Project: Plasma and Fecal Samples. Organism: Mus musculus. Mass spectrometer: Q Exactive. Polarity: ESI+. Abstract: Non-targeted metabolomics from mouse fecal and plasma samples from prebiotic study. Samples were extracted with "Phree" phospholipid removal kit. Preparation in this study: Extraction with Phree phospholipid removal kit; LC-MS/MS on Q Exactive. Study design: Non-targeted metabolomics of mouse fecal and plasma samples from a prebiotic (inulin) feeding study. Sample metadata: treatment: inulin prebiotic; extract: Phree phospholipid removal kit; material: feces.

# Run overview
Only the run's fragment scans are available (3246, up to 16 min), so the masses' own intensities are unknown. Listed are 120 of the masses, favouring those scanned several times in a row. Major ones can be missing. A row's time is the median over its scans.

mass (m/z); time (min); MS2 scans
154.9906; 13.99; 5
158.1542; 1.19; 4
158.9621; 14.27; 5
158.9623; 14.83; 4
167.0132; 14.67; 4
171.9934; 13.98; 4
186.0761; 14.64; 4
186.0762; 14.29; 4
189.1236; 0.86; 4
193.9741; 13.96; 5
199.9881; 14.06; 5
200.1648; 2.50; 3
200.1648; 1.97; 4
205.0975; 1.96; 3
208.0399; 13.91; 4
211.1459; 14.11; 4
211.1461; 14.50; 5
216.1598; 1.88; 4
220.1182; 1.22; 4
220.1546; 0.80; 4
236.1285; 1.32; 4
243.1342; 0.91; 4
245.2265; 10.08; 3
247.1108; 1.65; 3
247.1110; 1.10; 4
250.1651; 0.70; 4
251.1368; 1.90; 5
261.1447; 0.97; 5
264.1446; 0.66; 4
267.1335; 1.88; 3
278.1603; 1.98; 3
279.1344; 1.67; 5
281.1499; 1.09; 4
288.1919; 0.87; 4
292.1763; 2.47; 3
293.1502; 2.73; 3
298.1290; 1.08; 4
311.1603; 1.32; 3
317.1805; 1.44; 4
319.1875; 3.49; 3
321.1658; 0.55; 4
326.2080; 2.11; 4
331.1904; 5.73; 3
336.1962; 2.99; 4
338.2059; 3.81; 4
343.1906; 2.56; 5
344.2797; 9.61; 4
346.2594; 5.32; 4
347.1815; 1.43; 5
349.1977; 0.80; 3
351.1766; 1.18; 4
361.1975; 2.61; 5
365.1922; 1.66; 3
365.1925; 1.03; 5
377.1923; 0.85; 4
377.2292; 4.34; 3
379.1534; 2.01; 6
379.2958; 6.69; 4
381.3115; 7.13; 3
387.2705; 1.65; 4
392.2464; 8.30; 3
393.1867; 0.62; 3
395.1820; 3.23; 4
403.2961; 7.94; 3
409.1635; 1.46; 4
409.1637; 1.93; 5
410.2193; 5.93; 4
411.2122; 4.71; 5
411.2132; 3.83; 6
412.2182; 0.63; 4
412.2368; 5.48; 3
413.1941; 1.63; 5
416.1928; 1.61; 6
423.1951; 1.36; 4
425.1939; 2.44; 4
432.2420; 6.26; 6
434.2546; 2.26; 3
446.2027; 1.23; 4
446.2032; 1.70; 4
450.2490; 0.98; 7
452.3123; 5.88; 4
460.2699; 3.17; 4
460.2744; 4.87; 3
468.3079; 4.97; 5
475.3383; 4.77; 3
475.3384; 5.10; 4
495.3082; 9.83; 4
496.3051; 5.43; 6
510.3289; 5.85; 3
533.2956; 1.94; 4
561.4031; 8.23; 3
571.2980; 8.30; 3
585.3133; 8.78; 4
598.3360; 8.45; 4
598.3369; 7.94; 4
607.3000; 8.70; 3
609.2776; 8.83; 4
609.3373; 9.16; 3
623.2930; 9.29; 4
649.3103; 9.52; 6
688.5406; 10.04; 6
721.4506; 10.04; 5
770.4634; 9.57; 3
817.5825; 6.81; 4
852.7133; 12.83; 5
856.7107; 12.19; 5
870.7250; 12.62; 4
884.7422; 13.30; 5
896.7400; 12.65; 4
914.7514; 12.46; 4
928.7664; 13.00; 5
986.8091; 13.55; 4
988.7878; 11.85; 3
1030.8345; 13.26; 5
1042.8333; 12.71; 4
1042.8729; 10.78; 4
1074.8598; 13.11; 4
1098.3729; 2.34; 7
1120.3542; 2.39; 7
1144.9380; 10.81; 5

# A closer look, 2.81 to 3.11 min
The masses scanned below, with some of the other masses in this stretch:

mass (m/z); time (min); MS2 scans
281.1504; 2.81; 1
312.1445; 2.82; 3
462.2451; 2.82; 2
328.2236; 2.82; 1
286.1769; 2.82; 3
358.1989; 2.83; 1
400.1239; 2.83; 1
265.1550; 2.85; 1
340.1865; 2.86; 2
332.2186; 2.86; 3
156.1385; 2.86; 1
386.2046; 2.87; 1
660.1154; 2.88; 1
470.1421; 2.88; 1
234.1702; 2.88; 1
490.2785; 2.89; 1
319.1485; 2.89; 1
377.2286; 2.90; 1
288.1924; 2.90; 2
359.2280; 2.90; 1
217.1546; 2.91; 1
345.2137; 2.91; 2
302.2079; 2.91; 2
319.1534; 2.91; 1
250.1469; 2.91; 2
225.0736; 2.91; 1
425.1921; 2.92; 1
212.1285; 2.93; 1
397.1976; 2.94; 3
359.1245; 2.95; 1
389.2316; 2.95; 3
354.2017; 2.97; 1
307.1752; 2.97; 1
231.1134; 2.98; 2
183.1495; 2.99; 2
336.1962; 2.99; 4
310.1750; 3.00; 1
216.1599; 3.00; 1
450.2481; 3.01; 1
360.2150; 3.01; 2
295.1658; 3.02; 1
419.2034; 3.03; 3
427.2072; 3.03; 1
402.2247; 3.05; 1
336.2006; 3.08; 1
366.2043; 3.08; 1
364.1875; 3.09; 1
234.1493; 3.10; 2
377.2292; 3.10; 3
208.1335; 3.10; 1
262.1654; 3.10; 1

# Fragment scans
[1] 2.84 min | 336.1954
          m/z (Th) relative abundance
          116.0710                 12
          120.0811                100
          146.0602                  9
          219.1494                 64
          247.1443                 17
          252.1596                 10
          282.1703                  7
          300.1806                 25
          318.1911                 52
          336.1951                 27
Low-mass fragments fit 120.0811 C8H10N+, 116.0710 C5H10NO2+. Commonly read as 120.0811 (phenylalanine immonium), though other structures fit.

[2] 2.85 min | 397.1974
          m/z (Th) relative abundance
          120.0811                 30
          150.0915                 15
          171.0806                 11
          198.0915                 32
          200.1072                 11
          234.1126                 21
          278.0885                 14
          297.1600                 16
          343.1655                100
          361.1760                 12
C19H29N2O7+; most likely C19H28N2O7 as [M+H]+. No structure assigned. Estimated probability 0.86. Likely class: Carboxylic acids and derivatives.
Annotated peaks: 361.1760 C19H25N2O5+ (2 H2O lost); 343.1655 C19H23N2O4+ (3 H2O lost); 297.1600 C18H21N2O2+; 234.1126 C13H16NO3+; 200.1072 C13H14NO+; 198.0915 C13H12NO+; 171.0806 C12H11O+; 150.0915 C9H12NO+; 120.0811 C8H10N+

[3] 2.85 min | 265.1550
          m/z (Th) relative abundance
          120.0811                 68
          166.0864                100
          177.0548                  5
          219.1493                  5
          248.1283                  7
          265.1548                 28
Composition C14H21N2O3+; not identified further. Estimated probability 1.00. Likely class: Carboxylic acids and derivatives.
Annotated peaks: 265.1548 C14H21N2O3+ precursor; 248.1283 C14H18NO3+ (NH3 lost); 219.1493 C13H19N2O+ (CH2O2 lost); 177.0548 C10H9O3+ (C4H12N2 lost); 166.0864 C9H12NO2+ (C5H9NO lost); 120.0811 C8H10N+

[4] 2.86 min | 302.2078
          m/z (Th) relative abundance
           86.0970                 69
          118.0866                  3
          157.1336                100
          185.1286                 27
Tentatively Ala-Ile-Val, CCC(C)C(NC(=O)C(C)N)C(=O)NC(C(=O)O)C(C)C or a related isomer (C14H27N3O4, [M+H]+). Estimated probability 0.59.
Annotated peaks: 185.1286 C9H17N2O2+; 157.1336 C8H17N2O+; 86.0970 C5H12N+

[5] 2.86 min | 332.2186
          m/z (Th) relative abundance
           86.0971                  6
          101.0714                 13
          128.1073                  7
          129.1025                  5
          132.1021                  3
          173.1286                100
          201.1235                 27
C15H30N3O5+; most likely C15H29N3O5 as [M+H]+. No structure assigned. Estimated probability 0.98. Likely class: Carboxylic acids and derivatives.
Annotated peaks: 201.1235 C9H17N2O3+; 173.1286 C8H17N2O2+; 129.1025 C6H13N2O+; 128.1073 C7H14NO+; 101.0714 C4H9N2O+; 86.0971 C5H12N+
Ranked candidates for C15H29N3O5 [M+H]+: Thr-Val-Leu, CC(C)CC(NC(=O)C(NC(=O)C(N)C(C)O)C(C)C)C(=O)O (21%); Thr-Val-Ile, CCC(C)C(NC(=O)C(NC(=O)C(N)C(C)O)C(C)C)C(=O)O (9%); none of these (70%)

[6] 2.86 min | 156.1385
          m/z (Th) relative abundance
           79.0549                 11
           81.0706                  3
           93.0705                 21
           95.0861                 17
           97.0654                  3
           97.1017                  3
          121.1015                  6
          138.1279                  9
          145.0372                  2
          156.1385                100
Composition C9H18NO+; not identified further. May be an in-source fragment. Estimated probability 0.99.
Annotated peaks: 156.1385 C9H18NO+ precursor; 138.1279 C9H16N+ (H2O lost); 121.1015 C9H13+ (H2O + NH3 lost); 97.1017 C7H13+ (C2H5NO lost); 97.0654 C6H9O+ (C3H9N lost); 95.0861 C7H11+ (C2H7NO lost); 93.0705 C7H9+; 81.0706 C6H9+ (C3H9NO lost); 79.0549 C6H7+

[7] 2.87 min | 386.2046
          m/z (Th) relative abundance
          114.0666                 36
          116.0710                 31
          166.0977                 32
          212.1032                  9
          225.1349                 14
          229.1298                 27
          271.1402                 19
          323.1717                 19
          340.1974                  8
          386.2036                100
C16H28N5O6+; most likely C16H27N5O6 as [M+H]+. No structure assigned. Estimated probability 0.84. Likely class: Carboxylic acids and derivatives.
Annotated peaks: 386.2036 C16H28N5O6+ precursor; 340.1974 C15H26N5O4+ (CH2O2 lost); 323.1717 C15H23N4O4+ (CH5NO2 lost); 271.1402 C11H19N4O4+; 229.1298 C9H17N4O3+; 225.1349 C10H17N4O2+; 212.1032 C9H14N3O3+; 166.0977 C8H12N3O+; 116.0710 C5H10NO2+; 114.0666 C4H8N3O+

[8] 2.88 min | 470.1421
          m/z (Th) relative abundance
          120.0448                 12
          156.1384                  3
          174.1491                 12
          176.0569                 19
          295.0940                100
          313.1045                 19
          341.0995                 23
C20H20N7O7+; most likely C20H19N7O7 as [M+H]+. No structure assigned. Estimated probability 0.96. Likely class: Carboxylic acids and derivatives.
Annotated peaks: 341.0995 C15H13N6O4+; 176.0569 C7H6N5O+; 120.0448 C7H6NO+
Ranked candidates for C20H19N7O7 [M+H]+: N=c1nc(O)c2nc(CN(C=O)c3ccc(C(=O)NC(CCC(=O)O)C(=O)O)cc3)cnc2[nH]1 (45%); none of these (55%)

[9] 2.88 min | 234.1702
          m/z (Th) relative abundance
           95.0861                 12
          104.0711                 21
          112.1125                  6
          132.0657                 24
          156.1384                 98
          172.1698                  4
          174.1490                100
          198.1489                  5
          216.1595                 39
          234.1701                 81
C11H24NO4+; most likely C11H23NO4 as [M+H]+. No structure assigned. Estimated probability 0.97.
Annotated peaks: 234.1701 C11H24NO4+ precursor; 216.1595 C11H22NO3+ (H2O lost); 198.1489 C11H20NO2+ (2 H2O lost); 174.1490 C9H20NO2+ (C2H4O2 lost); 156.1384 C9H18NO+ (C2H6O3 lost); 132.0657 C5H10NO3+; 112.1125 C7H14N+; 104.0711 C4H10NO2+; 95.0861 C7H11+
Ranked candidates for C11H23NO4 [M+H]+: CCCCCC(O)C(CC(=O)O)NCCO (in silico) (10%); none of these (90%)

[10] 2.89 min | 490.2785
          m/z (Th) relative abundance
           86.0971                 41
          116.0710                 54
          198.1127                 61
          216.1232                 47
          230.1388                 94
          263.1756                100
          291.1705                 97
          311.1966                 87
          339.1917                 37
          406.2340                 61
C22H40N3O9+; most likely C22H39N3O9 as [M+H]+. No structure assigned. Estimated probability 0.92. Likely class: Carboxylic acids and derivatives.
Annotated peaks: 406.2340 C21H32N3O5+; 339.1917 C17H27N2O5+; 311.1966 C16H27N2O4+; 263.1756 C15H23N2O2+; 230.1388 C11H20NO4+; 216.1232 C10H18NO4+; 198.1127 C10H16NO3+; 116.0710 C5H10NO2+; 86.0971 C5H12N+

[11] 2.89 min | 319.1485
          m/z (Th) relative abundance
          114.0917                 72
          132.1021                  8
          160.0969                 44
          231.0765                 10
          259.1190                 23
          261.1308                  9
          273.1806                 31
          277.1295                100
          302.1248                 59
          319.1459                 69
Low-mass fragments fit 132.1021 C6H14NO2+, 114.0917 C6H12NO+.

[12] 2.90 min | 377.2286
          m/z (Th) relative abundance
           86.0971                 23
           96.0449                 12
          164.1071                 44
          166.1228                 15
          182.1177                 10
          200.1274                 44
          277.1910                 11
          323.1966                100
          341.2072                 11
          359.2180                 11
C17H33N2O7+; most likely C17H32N2O7 as [M+H]+. No structure assigned. Estimated probability 0.87.
Annotated peaks: 359.2180 C17H31N2O6+ (H2O lost); 341.2072 C17H29N2O5+ (2 H2O lost); 323.1966 C17H27N2O4+ (3 H2O lost); 277.1910 C16H25N2O2+; 182.1177 C10H16NO2+; 166.1228 C10H16NO+; 164.1071 C10H14NO+; 96.0449 C5H6NO+; 86.0971 C5H12N+

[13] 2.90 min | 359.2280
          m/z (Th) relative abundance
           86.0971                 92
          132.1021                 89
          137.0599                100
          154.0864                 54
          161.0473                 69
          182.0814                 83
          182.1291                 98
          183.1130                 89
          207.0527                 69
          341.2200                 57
C16H31N4O5+; most likely C16H30N4O5 as [M+H]+. No structure assigned. Estimated probability 0.99.
Annotated peaks: 341.2200 C16H29N4O4+ (H2O lost); 183.1130 C9H15N2O2+; 182.1291 C9H16N3O+; 182.0814 C9H12NO3+; 161.0473 C9H7NO2+•; 154.0864 C8H12NO2+; 137.0599 C8H9O2+; 132.1021 C6H14NO2+; 86.0971 C5H12N+

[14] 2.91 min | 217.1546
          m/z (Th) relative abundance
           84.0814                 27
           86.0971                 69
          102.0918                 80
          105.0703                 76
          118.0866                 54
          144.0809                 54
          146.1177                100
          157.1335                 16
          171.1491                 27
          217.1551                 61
C10H21N2O3+; most likely C10H20N2O3 as [M+H]+. No structure assigned. Estimated probability 0.95. Likely class: Carboxylic acids and derivatives.
Annotated peaks: 217.1551 C10H21N2O3+ precursor; 171.1491 C9H19N2O+ (CH2O2 lost); 157.1335 C8H17N2O+ (C2H4O2 lost); 146.1177 C7H16NO2+ (C3H5NO lost); 118.0866 C5H12NO2+ (C5H9NO lost); 105.0703 C8H9+; 102.0918 C5H12NO+; 86.0971 C5H12N+; 84.0814 C5H10N+

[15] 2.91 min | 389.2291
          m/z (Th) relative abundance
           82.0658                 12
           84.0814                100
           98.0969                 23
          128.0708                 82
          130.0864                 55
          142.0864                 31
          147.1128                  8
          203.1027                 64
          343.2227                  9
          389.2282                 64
C18H33N2O7+; most likely C18H32N2O7 as [M+H]+. No structure assigned. Estimated probability 0.95. Likely class: Carboxylic acids and derivatives.
Annotated peaks: 389.2282 C18H33N2O7+ precursor; 343.2227 C17H31N2O5+ (CH2O2 lost); 203.1027 C8H15N2O4+; 147.1128 C6H15N2O2+; 142.0864 C7H12NO2+; 130.0864 C6H12NO2+; 128.0708 C6H10NO2+; 98.0969 C6H12N+; 84.0814 C5H10N+; 82.0658 C5H8N+

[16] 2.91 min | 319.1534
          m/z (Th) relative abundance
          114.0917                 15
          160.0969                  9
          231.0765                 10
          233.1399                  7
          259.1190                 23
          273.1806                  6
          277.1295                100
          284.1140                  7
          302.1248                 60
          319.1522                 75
Ion formula probably C14H19N6O3+. Estimated probability 0.77.
Annotated peaks: 319.1522 C14H19N6O3+ precursor; 302.1248 C14H16N5O3+ (NH3 lost); 284.1140 C14H14N5O2+ (H2O + NH3 lost); 277.1295 C13H17N4O3+ (CH2N2 lost); 259.1190 C13H15N4O2+ (CH4N2O lost); 233.1399 C12H17N4O+ (C2H2N2O2 lost); 231.0765 C12H11N2O3+ (C2H8N4 lost); 160.0969 C7H14NO3+; 114.0917 C6H12NO+

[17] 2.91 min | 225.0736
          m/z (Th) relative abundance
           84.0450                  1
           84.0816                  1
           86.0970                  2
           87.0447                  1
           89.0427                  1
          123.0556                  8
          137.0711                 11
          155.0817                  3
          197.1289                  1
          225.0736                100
Low-mass fragments fit 155.0817 C7H11N2O2+, 123.0556 C6H7N2O+, 87.0447 C4H7O2+, 84.0450 C4H6NO+.

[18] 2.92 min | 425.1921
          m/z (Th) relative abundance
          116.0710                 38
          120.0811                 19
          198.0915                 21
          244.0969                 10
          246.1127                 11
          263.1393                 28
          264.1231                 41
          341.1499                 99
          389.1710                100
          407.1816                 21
C20H29N2O8+; most likely C20H28N2O8 as [M+H]+. No structure assigned. Estimated probability 0.95. Likely class: Carboxylic acids and derivatives.
Annotated peaks: 407.1816 C20H27N2O7+ (H2O lost); 389.1710 C20H25N2O6+ (2 H2O lost); 341.1499 C19H21N2O4+; 264.1231 C14H18NO4+; 263.1393 C14H19N2O3+; 246.1127 C14H16NO3+; 244.0969 C14H14NO3+; 198.0915 C13H12NO+; 120.0811 C8H10N+; 116.0710 C5H10NO2+
Ranked candidates for C20H28N2O8 [M+H]+: O=C(CNC(Cc1ccccc1)C(=O)N1CCCC1C(=O)O)C(O)C(O)C(O)CO (in silico) (13%); O=C(O)C1CCCN1C(=O)C(Cc1ccccc1)NCC1(O)OC(CO)C(O)C1O (in silico) (4%); none of these (83%)

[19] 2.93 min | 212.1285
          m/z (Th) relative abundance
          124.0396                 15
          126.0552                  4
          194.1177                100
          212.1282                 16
C11H18NO3+; most likely C11H17NO3 as [M+H]+. No structure assigned. Estimated probability 0.97.
Annotated peaks: 212.1282 C11H18NO3+ precursor; 194.1177 C11H16NO2+ (H2O lost); 124.0396 C6H6NO2+ (C5H12O lost)
Ranked candidates for C11H17NO3 [M+H]+: isoproterenol, CC(C)NCC(O)c1ccc(O)c(O)c1 (16%); none of these (84%)

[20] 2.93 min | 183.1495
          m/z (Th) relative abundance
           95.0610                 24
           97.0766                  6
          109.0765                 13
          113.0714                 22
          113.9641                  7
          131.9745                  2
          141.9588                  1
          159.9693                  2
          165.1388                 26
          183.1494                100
Composition C10H19N2O+; not identified further. Estimated probability 0.99.
Annotated peaks: 183.1494 C10H19N2O+ precursor; 165.1388 C10H17N2+ (H2O lost); 113.0714 C5H9N2O+ (C5H10 lost); 109.0765 C6H9N2+ (C4H10O lost); 97.0766 C5H9N2+ (C5H10O lost); 95.0610 C5H7N2+ (C5H12O lost)

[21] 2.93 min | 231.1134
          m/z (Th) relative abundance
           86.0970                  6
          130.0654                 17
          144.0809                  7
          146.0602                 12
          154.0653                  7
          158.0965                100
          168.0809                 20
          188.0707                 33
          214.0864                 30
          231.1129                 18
[M+H]+, C13H14N2O2, [nH]1c2c(c3ccccc13)CC(C(=O)O)NC2C, Tetrahydroharman-3-carboxylic acid [level 2]. (Harmala alkaloids).
Annotated peaks: 231.1129 C13H15N2O2+ precursor; 214.0864 C13H12NO2+ (NH3 lost); 188.0707 C11H10NO2+ (C2H5N lost); 168.0809 C12H10N+ (CH5NO2 lost); 158.0965 C11H12N+ (C2H3NO2 lost); 154.0653 C11H8N+ (C2H7NO2 lost); 146.0602 C9H8NO+ (C4H7NO lost); 144.0809 C10H10N+ (C3H5NO2 lost); 130.0654 C9H8N+ indolylmethyl (quinolinium)

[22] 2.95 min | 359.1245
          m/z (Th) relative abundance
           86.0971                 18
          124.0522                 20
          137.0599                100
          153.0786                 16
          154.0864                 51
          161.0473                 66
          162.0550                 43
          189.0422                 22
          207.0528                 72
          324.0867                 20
Ranked ion formulas (unconfirmed): C18H19N2O6+, score 0.86. The first would be C18H18N2O6 as [M+H]+. Under C18H19N2O6+: fragments: 324.0867 C18H14NO5+, 162.0550 C9H8NO2+, 154.0864 C8H12NO2+, 137.0599 C8H9O2+, 86.0971 C5H12N+.

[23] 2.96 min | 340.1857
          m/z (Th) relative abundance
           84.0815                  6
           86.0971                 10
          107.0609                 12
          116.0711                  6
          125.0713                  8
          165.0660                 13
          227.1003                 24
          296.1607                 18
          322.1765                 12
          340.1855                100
Mass differences fit H2O to 322.1765. Low-mass fragments fit 125.0713 C6H9N2O+, 116.0711 C5H10NO2+, 107.0609 C6H7N2+, 86.0971 C5H12N+, 84.0815 C5H10N+. Commonly read as 86.0971 (leucine or isoleucine immonium), 84.0815 (lysine or pipecolate immonium), though other structures fit.

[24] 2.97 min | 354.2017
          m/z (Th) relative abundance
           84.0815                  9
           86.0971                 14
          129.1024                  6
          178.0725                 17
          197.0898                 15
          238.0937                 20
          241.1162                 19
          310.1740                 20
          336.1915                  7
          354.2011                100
Ion formula probably C17H28N3O5+. This ion alone may not settle the call.

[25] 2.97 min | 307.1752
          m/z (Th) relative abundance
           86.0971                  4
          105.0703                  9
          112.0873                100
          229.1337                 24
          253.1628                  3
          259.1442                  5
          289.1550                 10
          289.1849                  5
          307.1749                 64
Ranked ion formulas (unconfirmed): C15H23N4O3+, score 0.13. Low-mass fragments fit 112.0873 C5H10N3+, 105.0703 C8H9+.

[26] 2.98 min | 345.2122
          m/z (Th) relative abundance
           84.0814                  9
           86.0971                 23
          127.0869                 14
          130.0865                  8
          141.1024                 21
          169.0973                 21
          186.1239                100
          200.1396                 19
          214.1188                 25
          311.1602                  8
C15H29N4O5+; most likely C15H28N4O5 as [M+H]+. No structure assigned. Estimated probability 0.99.
Annotated peaks: 214.1188 C9H16N3O3+; 200.1396 C9H18N3O2+; 186.1239 C8H16N3O2+; 169.0973 C8H13N2O2+; 141.1024 C7H13N2O+; 130.0865 C6H12NO2+; 127.0869 C6H11N2O+; 86.0971 C5H12N+; 84.0814 C5H10N+

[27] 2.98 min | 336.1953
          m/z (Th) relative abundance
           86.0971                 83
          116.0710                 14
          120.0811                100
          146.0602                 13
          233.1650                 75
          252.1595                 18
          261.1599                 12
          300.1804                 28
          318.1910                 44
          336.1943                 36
Ranked ion formulas (unconfirmed): C14H30N3O4S+, score 0.14. Low-mass fragments fit 120.0811 C8H10N+, 116.0710 C5H10NO2+, 86.0971 C5H12N+. Commonly read as 120.0811 (phenylalanine immonium), 86.0971 (leucine or isoleucine immonium), though other structures fit.

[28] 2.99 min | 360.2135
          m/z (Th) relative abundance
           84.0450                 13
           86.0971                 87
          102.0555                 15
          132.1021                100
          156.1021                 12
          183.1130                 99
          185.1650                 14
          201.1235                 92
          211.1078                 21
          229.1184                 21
Tentatively Glu-Val-Leu, CC(C)CC(NC(=O)C(NC(=O)C(N)CCC(=O)O)C(C)C)C(=O)O or a related isomer (C16H29N3O6, [M+H]+). Estimated probability 0.52.
Annotated peaks: 229.1184 C10H17N2O4+; 211.1078 C10H15N2O3+; 201.1235 C9H17N2O3+; 185.1650 C10H21N2O+; 183.1130 C9H15N2O2+; 156.1021 C8H14NO2+; 132.1021 C6H14NO2+; 102.0555 C4H8NO2+; 86.0971 C5H12N+; 84.0450 C4H6NO+
Ranked candidates for C16H29N3O6 [M+H]+: Glu-Val-Leu, CC(C)CC(NC(=O)C(NC(=O)C(N)CCC(=O)O)C(C)C)C(=O)O (36%); Glu-Val-Ile, CCC(C)C(NC(=O)C(NC(=O)C(N)CCC(=O)O)C(C)C)C(=O)O (5%); none of these (59%)

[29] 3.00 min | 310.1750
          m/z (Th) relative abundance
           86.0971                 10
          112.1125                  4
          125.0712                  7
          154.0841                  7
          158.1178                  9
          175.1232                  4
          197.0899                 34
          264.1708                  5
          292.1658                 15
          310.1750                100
C13H25N3NaO4+; most likely C13H25N3O4 as [M+Na]+. No structure assigned. Estimated probability 0.82.
Annotated peaks: 310.1750 C13H25N3NaO4+ precursor; 197.0899 C7H14N2NaO3+; 175.1232 C11H15N2+; 158.1178 C8H16NO2+; 154.0841 C6H13NNaO2+; 125.0712 C6H9N2O+; 112.1125 C7H14N+; 86.0971 C5H12N+

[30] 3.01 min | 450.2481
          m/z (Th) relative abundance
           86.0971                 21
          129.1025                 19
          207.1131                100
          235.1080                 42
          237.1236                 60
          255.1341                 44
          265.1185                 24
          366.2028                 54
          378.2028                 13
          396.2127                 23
Low-mass fragments fit 129.1025 C6H13N2O+, 86.0971 C5H12N+. Commonly read as 86.0971 (leucine or isoleucine immonium), though other structures fit.

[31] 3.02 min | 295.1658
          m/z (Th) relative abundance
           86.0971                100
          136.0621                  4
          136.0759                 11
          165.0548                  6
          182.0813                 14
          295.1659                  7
Likely H-Leu-Tyr-OH, CC(C)CC(N)C(=O)NC(Cc1ccc(O)cc1)C(=O)O or a close isomer (C15H22N2O4, [M+H]+). Estimated probability 0.89. Likely class: Carboxylic acids and derivatives.
Annotated peaks: 295.1659 C15H23N2O4+ precursor; 182.0813 C9H12NO3+; 165.0548 C9H9O3+; 136.0759 C8H10NO+; 86.0971 C5H12N+
Ranked candidates for C15H22N2O4 [M+H]+: H-Leu-Tyr-OH, CC(C)CC(N)C(=O)NC(Cc1ccc(O)cc1)C(=O)O (41%); Ile-Tyr, CCC(C)C(N)C(=O)NC(Cc1ccc(O)cc1)C(=O)O (11%); none of these (48%)

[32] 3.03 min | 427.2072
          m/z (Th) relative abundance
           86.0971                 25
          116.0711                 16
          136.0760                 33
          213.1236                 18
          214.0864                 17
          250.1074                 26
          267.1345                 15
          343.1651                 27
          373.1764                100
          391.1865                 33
Ion formula probably C20H31N2O8+. Estimated probability 0.50.
Annotated peaks: 391.1865 C20H27N2O6+ (2 H2O lost); 373.1764 C20H25N2O5+ (3 H2O lost); 343.1651 C19H23N2O4+; 267.1345 C13H19N2O4+; 250.1074 C13H16NO4+; 214.0864 C13H12NO2+; 213.1236 C10H17N2O3+; 136.0760 C8H10NO+; 116.0711 C5H10NO2+; 86.0971 C5H12N+

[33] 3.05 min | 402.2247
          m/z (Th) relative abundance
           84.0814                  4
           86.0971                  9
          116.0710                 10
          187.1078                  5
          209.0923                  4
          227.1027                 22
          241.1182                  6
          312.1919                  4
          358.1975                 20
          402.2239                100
Ranked ion formulas (unconfirmed): C18H32N3O7+, score 0.30. Low-mass fragments fit 116.0710 C5H10NO2+, 86.0971 C5H12N+, 84.0814 C5H10N+. Commonly read as 86.0971 (leucine or isoleucine immonium), 84.0814 (lysine or pipecolate immonium), though other structures fit.

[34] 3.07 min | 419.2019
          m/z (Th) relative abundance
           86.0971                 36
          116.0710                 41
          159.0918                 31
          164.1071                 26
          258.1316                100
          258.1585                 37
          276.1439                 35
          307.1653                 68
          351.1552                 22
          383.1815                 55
Ranked ion formulas (unconfirmed): C17H28N6NaO5+, score 0.08. Mass differences fit 2 H2O to 383.1815. Low-mass fragments fit 159.0918 C10H11N2+, 116.0710 C5H10NO2+, 86.0971 C5H12N+. Commonly read as 159.0918 (tryptophan immonium), 86.0971 (leucine or isoleucine immonium), though other structures fit.

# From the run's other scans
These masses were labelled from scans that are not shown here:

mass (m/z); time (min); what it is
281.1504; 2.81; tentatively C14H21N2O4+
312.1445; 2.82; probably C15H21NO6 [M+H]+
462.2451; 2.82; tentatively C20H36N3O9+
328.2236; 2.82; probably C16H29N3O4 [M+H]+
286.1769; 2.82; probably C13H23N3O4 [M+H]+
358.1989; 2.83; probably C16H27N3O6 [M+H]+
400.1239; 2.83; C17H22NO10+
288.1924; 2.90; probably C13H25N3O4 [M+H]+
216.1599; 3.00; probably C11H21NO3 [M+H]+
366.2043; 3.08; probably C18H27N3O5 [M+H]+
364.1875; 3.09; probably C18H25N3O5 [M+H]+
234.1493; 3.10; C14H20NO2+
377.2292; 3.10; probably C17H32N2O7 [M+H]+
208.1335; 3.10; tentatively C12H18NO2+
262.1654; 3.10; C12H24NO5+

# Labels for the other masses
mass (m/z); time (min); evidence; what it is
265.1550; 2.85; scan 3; C14H21N2O3+
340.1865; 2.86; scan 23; unlabelled
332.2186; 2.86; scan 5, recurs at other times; probably C15H29N3O5 [M+H]+ (perhaps background, or a peak's tail)
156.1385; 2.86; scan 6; C9H18NO+
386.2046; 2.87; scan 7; probably C16H27N5O6 [M+H]+
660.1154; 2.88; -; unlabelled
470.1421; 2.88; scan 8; probably C20H19N7O7 [M+H]+
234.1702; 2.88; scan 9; probably C11H23NO4 [M+H]+
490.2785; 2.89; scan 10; probably C22H39N3O9 [M+H]+
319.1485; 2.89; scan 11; unlabelled
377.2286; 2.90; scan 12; probably C17H32N2O7 [M+H]+
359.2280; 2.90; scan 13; probably C16H30N4O5 [M+H]+
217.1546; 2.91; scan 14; probably C10H20N2O3 [M+H]+
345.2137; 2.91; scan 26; probably C15H28N4O5 [M+H]+
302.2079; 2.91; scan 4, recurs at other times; tentatively Ala-Ile-Val or an isomer, C14H27N3O4 [M+H]+ (perhaps background, or a peak's tail)
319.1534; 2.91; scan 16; tentatively C14H19N6O3+
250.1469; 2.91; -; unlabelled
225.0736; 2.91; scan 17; unlabelled
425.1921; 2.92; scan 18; probably C20H28N2O8 [M+H]+
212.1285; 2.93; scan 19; probably C11H17NO3 [M+H]+
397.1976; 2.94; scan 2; probably C19H28N2O7 [M+H]+
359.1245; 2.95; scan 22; unlabelled
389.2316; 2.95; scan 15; probably C18H32N2O7 [M+H]+
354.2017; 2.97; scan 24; tentatively C17H28N3O5+
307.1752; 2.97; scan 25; unlabelled
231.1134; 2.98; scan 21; putatively Tetrahydroharman-3-carboxylic acid, C13H14N2O2 [M+H]+
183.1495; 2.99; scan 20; C10H19N2O+
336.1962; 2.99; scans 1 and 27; unlabelled
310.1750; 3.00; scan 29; probably C13H25N3O4 [M+Na]+
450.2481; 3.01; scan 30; unlabelled
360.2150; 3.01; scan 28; tentatively Glu-Val-Leu or an isomer, C16H29N3O6 [M+H]+
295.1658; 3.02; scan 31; likely H-Leu-Tyr-OH or an isomer, C15H22N2O4 [M+H]+
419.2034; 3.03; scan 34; unlabelled
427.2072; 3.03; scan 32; tentatively C20H31N2O8+
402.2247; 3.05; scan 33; unlabelled
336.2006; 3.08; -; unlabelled